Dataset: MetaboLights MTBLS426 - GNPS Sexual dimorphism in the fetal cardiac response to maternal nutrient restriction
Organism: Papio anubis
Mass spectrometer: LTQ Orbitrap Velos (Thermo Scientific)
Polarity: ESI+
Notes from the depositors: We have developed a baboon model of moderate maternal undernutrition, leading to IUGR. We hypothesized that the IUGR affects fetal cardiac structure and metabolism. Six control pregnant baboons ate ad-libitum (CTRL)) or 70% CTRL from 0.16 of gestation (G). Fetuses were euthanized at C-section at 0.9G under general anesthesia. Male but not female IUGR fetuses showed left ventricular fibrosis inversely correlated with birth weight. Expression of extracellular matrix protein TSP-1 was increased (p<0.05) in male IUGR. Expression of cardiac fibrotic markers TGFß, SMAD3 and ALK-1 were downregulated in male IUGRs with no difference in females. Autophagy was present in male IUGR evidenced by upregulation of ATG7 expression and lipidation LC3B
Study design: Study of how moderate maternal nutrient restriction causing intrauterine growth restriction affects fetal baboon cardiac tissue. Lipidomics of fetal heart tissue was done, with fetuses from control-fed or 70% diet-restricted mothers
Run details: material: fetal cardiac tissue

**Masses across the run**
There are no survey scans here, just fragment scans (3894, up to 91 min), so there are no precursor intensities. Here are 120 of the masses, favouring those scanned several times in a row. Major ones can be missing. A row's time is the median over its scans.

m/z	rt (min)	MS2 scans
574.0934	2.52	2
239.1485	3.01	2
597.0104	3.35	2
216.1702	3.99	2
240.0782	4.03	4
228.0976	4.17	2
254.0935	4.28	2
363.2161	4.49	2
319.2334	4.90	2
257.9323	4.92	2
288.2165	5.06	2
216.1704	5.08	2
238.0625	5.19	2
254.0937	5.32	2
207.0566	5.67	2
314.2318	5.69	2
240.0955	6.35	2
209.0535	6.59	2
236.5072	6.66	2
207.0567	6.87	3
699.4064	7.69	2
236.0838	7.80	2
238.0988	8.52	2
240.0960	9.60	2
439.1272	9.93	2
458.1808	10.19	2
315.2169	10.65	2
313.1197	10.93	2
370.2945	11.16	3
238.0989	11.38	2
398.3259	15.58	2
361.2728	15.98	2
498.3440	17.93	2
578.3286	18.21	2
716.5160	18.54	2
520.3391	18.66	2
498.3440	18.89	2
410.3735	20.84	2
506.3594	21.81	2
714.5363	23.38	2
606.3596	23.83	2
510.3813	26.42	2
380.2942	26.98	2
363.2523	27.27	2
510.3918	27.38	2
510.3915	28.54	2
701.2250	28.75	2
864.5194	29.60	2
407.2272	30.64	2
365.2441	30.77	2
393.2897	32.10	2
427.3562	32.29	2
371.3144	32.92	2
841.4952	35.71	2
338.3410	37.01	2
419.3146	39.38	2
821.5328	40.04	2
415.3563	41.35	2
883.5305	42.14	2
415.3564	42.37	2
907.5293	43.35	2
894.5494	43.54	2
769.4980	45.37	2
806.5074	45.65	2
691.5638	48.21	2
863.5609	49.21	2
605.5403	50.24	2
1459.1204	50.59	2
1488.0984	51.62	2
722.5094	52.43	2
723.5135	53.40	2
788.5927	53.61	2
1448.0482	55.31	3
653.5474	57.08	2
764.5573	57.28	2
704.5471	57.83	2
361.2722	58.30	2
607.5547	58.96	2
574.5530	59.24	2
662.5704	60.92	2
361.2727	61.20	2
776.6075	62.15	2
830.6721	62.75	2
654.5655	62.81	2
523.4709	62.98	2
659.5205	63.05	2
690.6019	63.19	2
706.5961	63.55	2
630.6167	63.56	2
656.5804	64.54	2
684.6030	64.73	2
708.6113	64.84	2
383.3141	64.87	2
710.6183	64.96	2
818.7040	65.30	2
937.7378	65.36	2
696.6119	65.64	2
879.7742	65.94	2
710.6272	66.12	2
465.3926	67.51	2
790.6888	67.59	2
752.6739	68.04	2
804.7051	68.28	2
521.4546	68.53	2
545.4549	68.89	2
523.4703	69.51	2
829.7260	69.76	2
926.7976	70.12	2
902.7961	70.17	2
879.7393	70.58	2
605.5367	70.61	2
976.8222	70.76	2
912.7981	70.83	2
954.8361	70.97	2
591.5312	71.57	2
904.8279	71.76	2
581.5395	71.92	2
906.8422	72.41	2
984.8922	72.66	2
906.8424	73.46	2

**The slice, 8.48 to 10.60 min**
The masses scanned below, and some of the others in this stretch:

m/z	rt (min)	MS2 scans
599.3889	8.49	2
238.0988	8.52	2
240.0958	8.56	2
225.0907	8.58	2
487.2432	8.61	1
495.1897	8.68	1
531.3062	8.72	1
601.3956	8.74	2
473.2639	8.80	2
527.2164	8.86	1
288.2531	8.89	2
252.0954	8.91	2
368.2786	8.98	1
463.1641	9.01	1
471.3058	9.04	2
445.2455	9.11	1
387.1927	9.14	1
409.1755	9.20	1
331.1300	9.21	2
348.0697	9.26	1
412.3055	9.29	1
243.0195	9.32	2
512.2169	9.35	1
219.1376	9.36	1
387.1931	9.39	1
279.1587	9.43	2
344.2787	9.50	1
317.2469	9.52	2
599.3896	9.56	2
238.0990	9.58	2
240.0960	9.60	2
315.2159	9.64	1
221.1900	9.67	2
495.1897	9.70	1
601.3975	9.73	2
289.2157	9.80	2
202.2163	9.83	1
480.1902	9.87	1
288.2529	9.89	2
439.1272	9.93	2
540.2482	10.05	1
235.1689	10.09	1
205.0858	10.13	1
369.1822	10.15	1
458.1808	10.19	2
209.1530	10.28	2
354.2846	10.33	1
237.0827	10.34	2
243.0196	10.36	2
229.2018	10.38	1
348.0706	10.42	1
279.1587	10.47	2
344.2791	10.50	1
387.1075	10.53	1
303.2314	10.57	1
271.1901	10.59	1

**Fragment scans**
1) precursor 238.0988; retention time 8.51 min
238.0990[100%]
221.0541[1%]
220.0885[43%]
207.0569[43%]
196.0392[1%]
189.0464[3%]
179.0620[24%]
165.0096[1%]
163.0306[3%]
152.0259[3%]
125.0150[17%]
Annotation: C13H16ClNO, seen as [M+H]+. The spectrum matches Ketamine, C1CCC(NC)(c2ccccc2Cl)C(=O)C1 (MSI level 2).
Peaks:
238.0990 = precursor
220.0885 = C13H15ClN+ loss of H2O
207.0569 = C12H12ClO+ loss of CH5N
189.0464 = C12H10Cl+
179.0620 = C11H12Cl+ loss of C2H5NO
163.0306 = C10H8Cl+ loss of C3H9NO
152.0259 = C8H7ClN+ loss of C5H10O
125.0150 = C7H6Cl+ chlorobenzyl

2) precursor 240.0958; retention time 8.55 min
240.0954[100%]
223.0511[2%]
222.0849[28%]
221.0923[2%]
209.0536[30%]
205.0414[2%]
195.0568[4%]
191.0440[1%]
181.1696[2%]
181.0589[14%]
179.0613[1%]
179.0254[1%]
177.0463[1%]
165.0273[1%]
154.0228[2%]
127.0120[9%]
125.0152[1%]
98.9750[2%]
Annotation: Best ion formula, uncertain: C13H17ClNO+. The selected precursor is its M+2 isotope peak.

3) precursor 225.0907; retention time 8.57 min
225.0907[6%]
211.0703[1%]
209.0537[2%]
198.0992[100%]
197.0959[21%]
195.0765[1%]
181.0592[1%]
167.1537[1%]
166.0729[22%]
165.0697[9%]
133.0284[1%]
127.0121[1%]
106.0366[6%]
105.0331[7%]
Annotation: Best ion formula, uncertain: C15H13O2+. Much of the strong signal is not assigned to this ion.

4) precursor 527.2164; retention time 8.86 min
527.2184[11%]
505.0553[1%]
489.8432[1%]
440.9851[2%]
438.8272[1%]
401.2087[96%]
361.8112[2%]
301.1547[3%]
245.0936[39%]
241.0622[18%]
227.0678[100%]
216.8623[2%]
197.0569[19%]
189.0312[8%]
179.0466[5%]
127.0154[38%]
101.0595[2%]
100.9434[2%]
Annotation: C22H41O10P2+; most likely C22H40O10P2 as [M+H]+. No structure assigned. Estimated probability 0.81.
Possible structures for C22H40O10P2 [M+H]+ (probability):
COP(=O)(OC)OCC(CO)(CO)COP(=O)(OC)Oc1ccc(C(C)(C)C)cc1C(C)(C)C (in silico), p=14%
something else, p=86%
Peaks:
527.2184 = precursor
401.2087 = C20H34O6P+
245.0936 = C11H18O4P+
241.0622 = C11H14O4P+
227.0678 = C7H16O6P+
197.0569 = C6H14O5P+
189.0312 = C7H10O4P+
179.0466 = C6H12O4P+
127.0154 = C2H8O4P+

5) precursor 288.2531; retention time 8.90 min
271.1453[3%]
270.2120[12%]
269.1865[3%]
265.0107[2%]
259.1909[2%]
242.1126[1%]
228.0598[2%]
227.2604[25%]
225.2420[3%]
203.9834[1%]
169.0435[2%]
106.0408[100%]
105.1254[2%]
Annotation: Composition C16H34NO3+; not identified further. This scan alone may not settle the call.

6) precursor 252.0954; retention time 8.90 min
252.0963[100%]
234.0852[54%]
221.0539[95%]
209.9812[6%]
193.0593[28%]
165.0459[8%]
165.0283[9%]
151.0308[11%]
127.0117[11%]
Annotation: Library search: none. Formula: undetermined. Losses from the precursor: H2O to 234.0852, CH5N to 221.0539.

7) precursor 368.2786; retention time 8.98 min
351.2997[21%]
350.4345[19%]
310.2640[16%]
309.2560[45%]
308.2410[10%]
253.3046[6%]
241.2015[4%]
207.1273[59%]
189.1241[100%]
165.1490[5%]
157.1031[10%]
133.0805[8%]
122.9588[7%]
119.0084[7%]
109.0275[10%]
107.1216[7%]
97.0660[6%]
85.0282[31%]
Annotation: Best ion formula, uncertain: C21H38NO4+. Much of the strong signal is not assigned to this ion.

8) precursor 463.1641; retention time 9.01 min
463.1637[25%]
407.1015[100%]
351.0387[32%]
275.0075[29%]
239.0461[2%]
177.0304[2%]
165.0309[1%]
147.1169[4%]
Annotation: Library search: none. Candidate ion formulas, none certain: C29H23N2O4+ 0.54. The first would be C29H22N2O4 as [M+H]+. Losses from the precursor: C4H8 to 407.1015.

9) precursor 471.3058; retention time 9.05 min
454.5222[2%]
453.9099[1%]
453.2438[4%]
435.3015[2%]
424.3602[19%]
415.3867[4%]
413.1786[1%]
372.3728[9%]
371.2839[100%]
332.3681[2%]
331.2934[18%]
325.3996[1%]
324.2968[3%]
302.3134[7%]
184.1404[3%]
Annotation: Best ion formula, uncertain: C24H43N2O7+. This scan alone may not settle the call. Much of the strong signal is not assigned to this ion.

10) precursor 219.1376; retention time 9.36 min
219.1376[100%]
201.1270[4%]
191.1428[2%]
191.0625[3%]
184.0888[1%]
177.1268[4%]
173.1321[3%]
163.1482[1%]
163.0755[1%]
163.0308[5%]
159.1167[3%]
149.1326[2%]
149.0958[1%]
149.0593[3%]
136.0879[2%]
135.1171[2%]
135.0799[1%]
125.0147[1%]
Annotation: C14H19O2+; most likely C14H18O2 as [M+H]+. No structure assigned. Estimated probability 0.82.
Possible structures for C14H18O2 [M+H]+ (probability):
CC(=O)C1=CC2(C)C(=CC(=O)CC2C)CC1, p=6%
3,3-dimethyl-2,4,6,7,8,9-hexahydrodibenzofuran-1-one, CC1(C)CC(=O)c2c(oc3c2CCCC3)C1, p=5%
3-acetyl-6,10-dimethylspiro[4.5]deca-3,9-dien-8-one, CC(=O)C1=CC2(CC1)C(C)=CC(=O)CC2C, p=3%
9-acetyl-1,7,7-trimethylspiro[4.4]nona-1,8-dien-4-one, CC(=O)C1=CC(C)(C)CC12C(=O)CC=C2C, p=3%
something else, p=83%
Peaks:
219.1376 = precursor
201.1270 = C14H17O+ loss of H2O
191.1428 = C13H19O+ loss of CO
177.1268 = C12H17O+ loss of C2H2O
173.1321 = C13H17+ loss of CH2O2
163.1482 = C12H19+ loss of C2O2
163.0755 = C10H11O2+ loss of C4H8
159.1167 = C12H15+ loss of C2H4O2
149.1326 = C11H17+ loss of C3H2O2
149.0958 = C10H13O+ loss of C4H6O
149.0593 = C9H9O2+ loss of C5H10
136.0879 = C9H12O+•
135.1171 = C10H15+ loss of C4H4O2
135.0799 = C9H11O+ loss of C5H8O

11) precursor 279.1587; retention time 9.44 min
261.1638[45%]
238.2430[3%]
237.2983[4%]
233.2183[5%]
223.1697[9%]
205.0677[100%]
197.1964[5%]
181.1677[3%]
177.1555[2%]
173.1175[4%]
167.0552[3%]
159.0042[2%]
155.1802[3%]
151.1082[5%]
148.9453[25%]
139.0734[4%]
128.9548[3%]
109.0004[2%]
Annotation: Composition C16H23O4+; not identified further. This scan alone may not settle the call. Much of the strong signal is not assigned to this ion.

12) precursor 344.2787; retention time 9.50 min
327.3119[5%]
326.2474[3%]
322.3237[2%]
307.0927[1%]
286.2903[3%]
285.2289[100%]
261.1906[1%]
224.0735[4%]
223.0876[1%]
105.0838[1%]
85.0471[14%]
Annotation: Best ion formula, uncertain: C19H38NO4+. Estimated probability 0.74.

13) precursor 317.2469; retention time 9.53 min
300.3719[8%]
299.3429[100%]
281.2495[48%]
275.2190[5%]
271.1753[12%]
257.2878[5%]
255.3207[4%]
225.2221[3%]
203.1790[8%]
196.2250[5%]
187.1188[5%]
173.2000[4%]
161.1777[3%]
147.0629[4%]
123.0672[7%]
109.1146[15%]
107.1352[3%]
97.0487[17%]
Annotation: Composition C21H33O2+; not identified further. This scan alone may not settle the call. Much of the strong signal is not assigned to this ion.

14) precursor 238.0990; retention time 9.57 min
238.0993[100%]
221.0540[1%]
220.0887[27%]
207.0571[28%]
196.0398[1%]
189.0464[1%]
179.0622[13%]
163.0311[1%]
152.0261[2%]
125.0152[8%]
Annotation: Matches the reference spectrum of Ketamine. Formula C13H16ClNO, ion [M+H]+, structure CNC1(c2ccccc2Cl)CCCCC1=O.
Peaks:
238.0993 = precursor
220.0887 = C13H15ClN+ loss of H2O
207.0571 = C12H12ClO+ loss of CH5N
189.0464 = C12H10Cl+
179.0622 = C11H12Cl+ loss of C2H5NO
163.0311 = C10H8Cl+ loss of C3H9NO
152.0261 = C8H7ClN+ loss of C5H10O
125.0152 = C7H6Cl+ chlorobenzyl

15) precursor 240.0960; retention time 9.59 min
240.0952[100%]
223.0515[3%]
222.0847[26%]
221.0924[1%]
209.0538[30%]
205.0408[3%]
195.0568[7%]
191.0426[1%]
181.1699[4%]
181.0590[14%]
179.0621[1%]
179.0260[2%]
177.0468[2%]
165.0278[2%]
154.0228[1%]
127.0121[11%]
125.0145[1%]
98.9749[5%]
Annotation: Best ion formula, uncertain: C13H17ClNO+. The selected precursor is its M+2 isotope peak.

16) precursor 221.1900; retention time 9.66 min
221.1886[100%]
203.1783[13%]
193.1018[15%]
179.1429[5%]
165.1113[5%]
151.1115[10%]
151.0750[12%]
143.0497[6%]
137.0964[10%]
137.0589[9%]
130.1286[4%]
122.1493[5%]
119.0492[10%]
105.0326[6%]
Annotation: Best ion formula, uncertain: C15H25O+.

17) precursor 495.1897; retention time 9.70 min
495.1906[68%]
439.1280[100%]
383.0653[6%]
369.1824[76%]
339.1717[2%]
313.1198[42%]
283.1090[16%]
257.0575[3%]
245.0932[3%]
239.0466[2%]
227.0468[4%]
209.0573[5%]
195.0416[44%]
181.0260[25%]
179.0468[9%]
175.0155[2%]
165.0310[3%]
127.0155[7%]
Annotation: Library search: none. Candidate ion formulas, none certain: C21H37O9P2+ 0.66. The first would be C21H36O9P2 as [M+H]+. Assuming C21H37O9P2+: peaks explained: 439.1280 C17H29O9P2+, 383.0653 C13H21O9P2+, 369.1824 C19H30O5P+, 313.1198 C15H22O5P+, 283.1090 C14H20O4P+, 227.0468 C10H12O4P+, 209.0573 C7H14O5P+, 195.0416 C6H12O5P+, 181.0260 C5H10O5P+, 179.0468 C6H12O4P+, 127.0155 C2H8O4P+. Losses from the precursor: C4H8 to 439.1280.

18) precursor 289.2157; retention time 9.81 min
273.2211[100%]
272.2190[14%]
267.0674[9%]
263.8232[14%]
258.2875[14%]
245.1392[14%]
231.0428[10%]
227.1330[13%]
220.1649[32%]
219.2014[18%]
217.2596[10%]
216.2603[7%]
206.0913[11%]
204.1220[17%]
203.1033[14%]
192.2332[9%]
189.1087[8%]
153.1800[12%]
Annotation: Best ion formula, uncertain: C19H29O2+. Much of the strong signal is not assigned to this ion.

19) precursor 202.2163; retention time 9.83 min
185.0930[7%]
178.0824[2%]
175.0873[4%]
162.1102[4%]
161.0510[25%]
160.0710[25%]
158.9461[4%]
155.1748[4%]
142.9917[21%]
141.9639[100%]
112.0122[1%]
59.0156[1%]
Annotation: Best ion formula, uncertain: C12H28NO+. Much of the strong signal is not assigned to this ion.

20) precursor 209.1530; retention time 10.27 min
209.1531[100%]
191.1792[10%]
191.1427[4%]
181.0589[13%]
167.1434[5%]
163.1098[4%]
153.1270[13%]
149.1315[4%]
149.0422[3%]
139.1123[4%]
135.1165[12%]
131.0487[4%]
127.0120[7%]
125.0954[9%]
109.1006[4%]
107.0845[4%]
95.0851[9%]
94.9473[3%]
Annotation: Composition C13H21O2+; not identified further. Estimated probability 0.96.
Peaks:
209.1531 = precursor
191.1427 = C13H19O+ loss of H2O
167.1434 = C11H19O+ loss of C2H2O
153.1270 = C10H17O+ loss of C3H4O
149.1315 = C11H17+ loss of C2H4O2
139.1123 = C9H15O+ loss of C4H6O
135.1165 = C10H15+ loss of C3H6O2
125.0954 = C8H13O+ loss of C5H8O
109.1006 = C8H13+
107.0845 = C8H11+
95.0851 = C7H11+

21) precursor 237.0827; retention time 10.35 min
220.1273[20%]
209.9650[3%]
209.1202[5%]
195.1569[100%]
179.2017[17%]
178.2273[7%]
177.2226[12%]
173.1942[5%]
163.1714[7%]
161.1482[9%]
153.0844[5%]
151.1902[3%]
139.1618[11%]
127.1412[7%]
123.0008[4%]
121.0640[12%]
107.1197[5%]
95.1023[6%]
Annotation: Reads as inorganic or metal-containing ion. This scan alone may not settle the call. Estimated probability 0.91.

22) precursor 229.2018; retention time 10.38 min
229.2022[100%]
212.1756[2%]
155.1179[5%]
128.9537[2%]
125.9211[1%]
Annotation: C11H25N4O+; most likely C11H24N4O as [M+H]+. No structure assigned. Estimated probability 0.79.
Peaks:
229.2022 = precursor
212.1756 = C11H22N3O+ loss of NH3
155.1179 = C8H15N2O+ loss of C3H10N2

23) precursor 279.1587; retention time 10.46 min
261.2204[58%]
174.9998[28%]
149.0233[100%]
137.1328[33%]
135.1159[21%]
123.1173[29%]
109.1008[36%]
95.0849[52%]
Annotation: C16H23O4+; most likely C16H22O4 as [M+H]+. No structure assigned. Estimated probability 0.96.
Peaks:
149.0233 = C8H5O3+
137.1328 = C10H17+
135.1159 = C10H15+
123.1173 = C9H15+
109.1008 = C8H13+
95.0849 = C7H11+

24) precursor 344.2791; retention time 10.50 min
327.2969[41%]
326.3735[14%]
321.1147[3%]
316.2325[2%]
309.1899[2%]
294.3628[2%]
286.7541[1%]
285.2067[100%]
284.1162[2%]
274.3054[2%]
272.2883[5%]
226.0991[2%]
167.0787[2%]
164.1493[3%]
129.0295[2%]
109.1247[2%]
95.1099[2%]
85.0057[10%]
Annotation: Composition C19H38NO4+; not identified further. Estimated probability 0.91.
Peaks:
285.2067 = C16H29O4+ loss of C3H9N

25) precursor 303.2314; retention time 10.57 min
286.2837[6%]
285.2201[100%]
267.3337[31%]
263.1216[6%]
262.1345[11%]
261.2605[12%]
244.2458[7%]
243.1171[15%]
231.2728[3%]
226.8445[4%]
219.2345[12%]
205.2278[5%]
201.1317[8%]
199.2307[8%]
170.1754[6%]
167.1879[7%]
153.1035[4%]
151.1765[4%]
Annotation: Composition C20H31O2+; not identified further. Estimated probability 0.97.
Possible structures for C20H30O2 [M+H]+ (probability):
Metogest, CC1(C)CC2C3CCC4=CC(=O)CCC4C3CCC2(C)C1O, p=7%
Oxendolone, CCC1CC2C3CCC4=CC(=O)CCC4C3CCC2(C)C1O, p=5%
Norethandrolone, CCC1(O)CCC2C3CCC4=CC(=O)CCC4C3CCC21C, p=5%
something else, p=83%
Peaks:
285.2201 = C20H29O+ loss of H2O

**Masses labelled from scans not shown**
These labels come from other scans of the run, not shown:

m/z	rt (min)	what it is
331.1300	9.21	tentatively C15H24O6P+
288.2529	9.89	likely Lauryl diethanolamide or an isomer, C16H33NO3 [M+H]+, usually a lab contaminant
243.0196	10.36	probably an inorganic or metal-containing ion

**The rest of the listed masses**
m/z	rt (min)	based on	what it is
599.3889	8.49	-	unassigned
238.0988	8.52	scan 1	putatively Ketamine, C13H16ClNO [M+H]+
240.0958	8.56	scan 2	perhaps an isotope peak of C13H17ClNO+
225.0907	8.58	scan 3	tentatively C15H13O2+ (the spectrum may be mixed)
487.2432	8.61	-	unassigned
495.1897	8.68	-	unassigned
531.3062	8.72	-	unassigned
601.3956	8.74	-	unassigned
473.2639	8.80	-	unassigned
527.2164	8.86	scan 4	probably C22H40O10P2 [M+H]+
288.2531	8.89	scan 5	probably C16H34NO3+
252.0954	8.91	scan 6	unassigned
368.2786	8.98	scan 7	tentatively C21H38NO4+ (the spectrum may be mixed)
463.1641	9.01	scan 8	unassigned
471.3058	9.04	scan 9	tentatively C24H43N2O7+ (the spectrum may be mixed)
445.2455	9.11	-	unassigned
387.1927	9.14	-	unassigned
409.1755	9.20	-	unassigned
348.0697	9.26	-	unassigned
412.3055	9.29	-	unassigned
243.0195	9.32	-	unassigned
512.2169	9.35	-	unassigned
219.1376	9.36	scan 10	probably C14H18O2 [M+H]+
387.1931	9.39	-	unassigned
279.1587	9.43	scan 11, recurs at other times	probably C16H23O4+ (the spectrum may be mixed) (perhaps background, or a peak's tail)
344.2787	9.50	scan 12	tentatively C19H38NO4+
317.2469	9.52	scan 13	probably C21H33O2+ (the spectrum may be mixed)
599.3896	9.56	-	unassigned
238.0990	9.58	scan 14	putatively Ketamine, C13H16ClNO [M+H]+
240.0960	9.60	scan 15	perhaps an isotope peak of C13H17ClNO+
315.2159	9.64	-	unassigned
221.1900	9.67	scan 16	tentatively C15H25O+
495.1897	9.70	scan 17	unassigned
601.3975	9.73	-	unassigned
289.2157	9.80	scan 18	tentatively C19H29O2+ (the spectrum may be mixed)
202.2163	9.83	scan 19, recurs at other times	tentatively C12H28NO+ (the spectrum may be mixed) (perhaps background, or a peak's tail)
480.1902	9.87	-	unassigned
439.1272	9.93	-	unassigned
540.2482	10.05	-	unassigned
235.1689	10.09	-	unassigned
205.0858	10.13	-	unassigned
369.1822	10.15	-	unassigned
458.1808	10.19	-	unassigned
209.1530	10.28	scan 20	C13H21O2+
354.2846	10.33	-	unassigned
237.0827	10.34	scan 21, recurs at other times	probably an inorganic or metal-containing ion (perhaps background, or a peak's tail)
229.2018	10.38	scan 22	probably C11H24N4O [M+H]+
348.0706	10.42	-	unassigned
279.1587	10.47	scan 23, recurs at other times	probably C16H22O4 [M+H]+ (perhaps background, or a peak's tail)
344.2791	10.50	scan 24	C19H38NO4+
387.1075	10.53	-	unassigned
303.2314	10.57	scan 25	C20H31O2+
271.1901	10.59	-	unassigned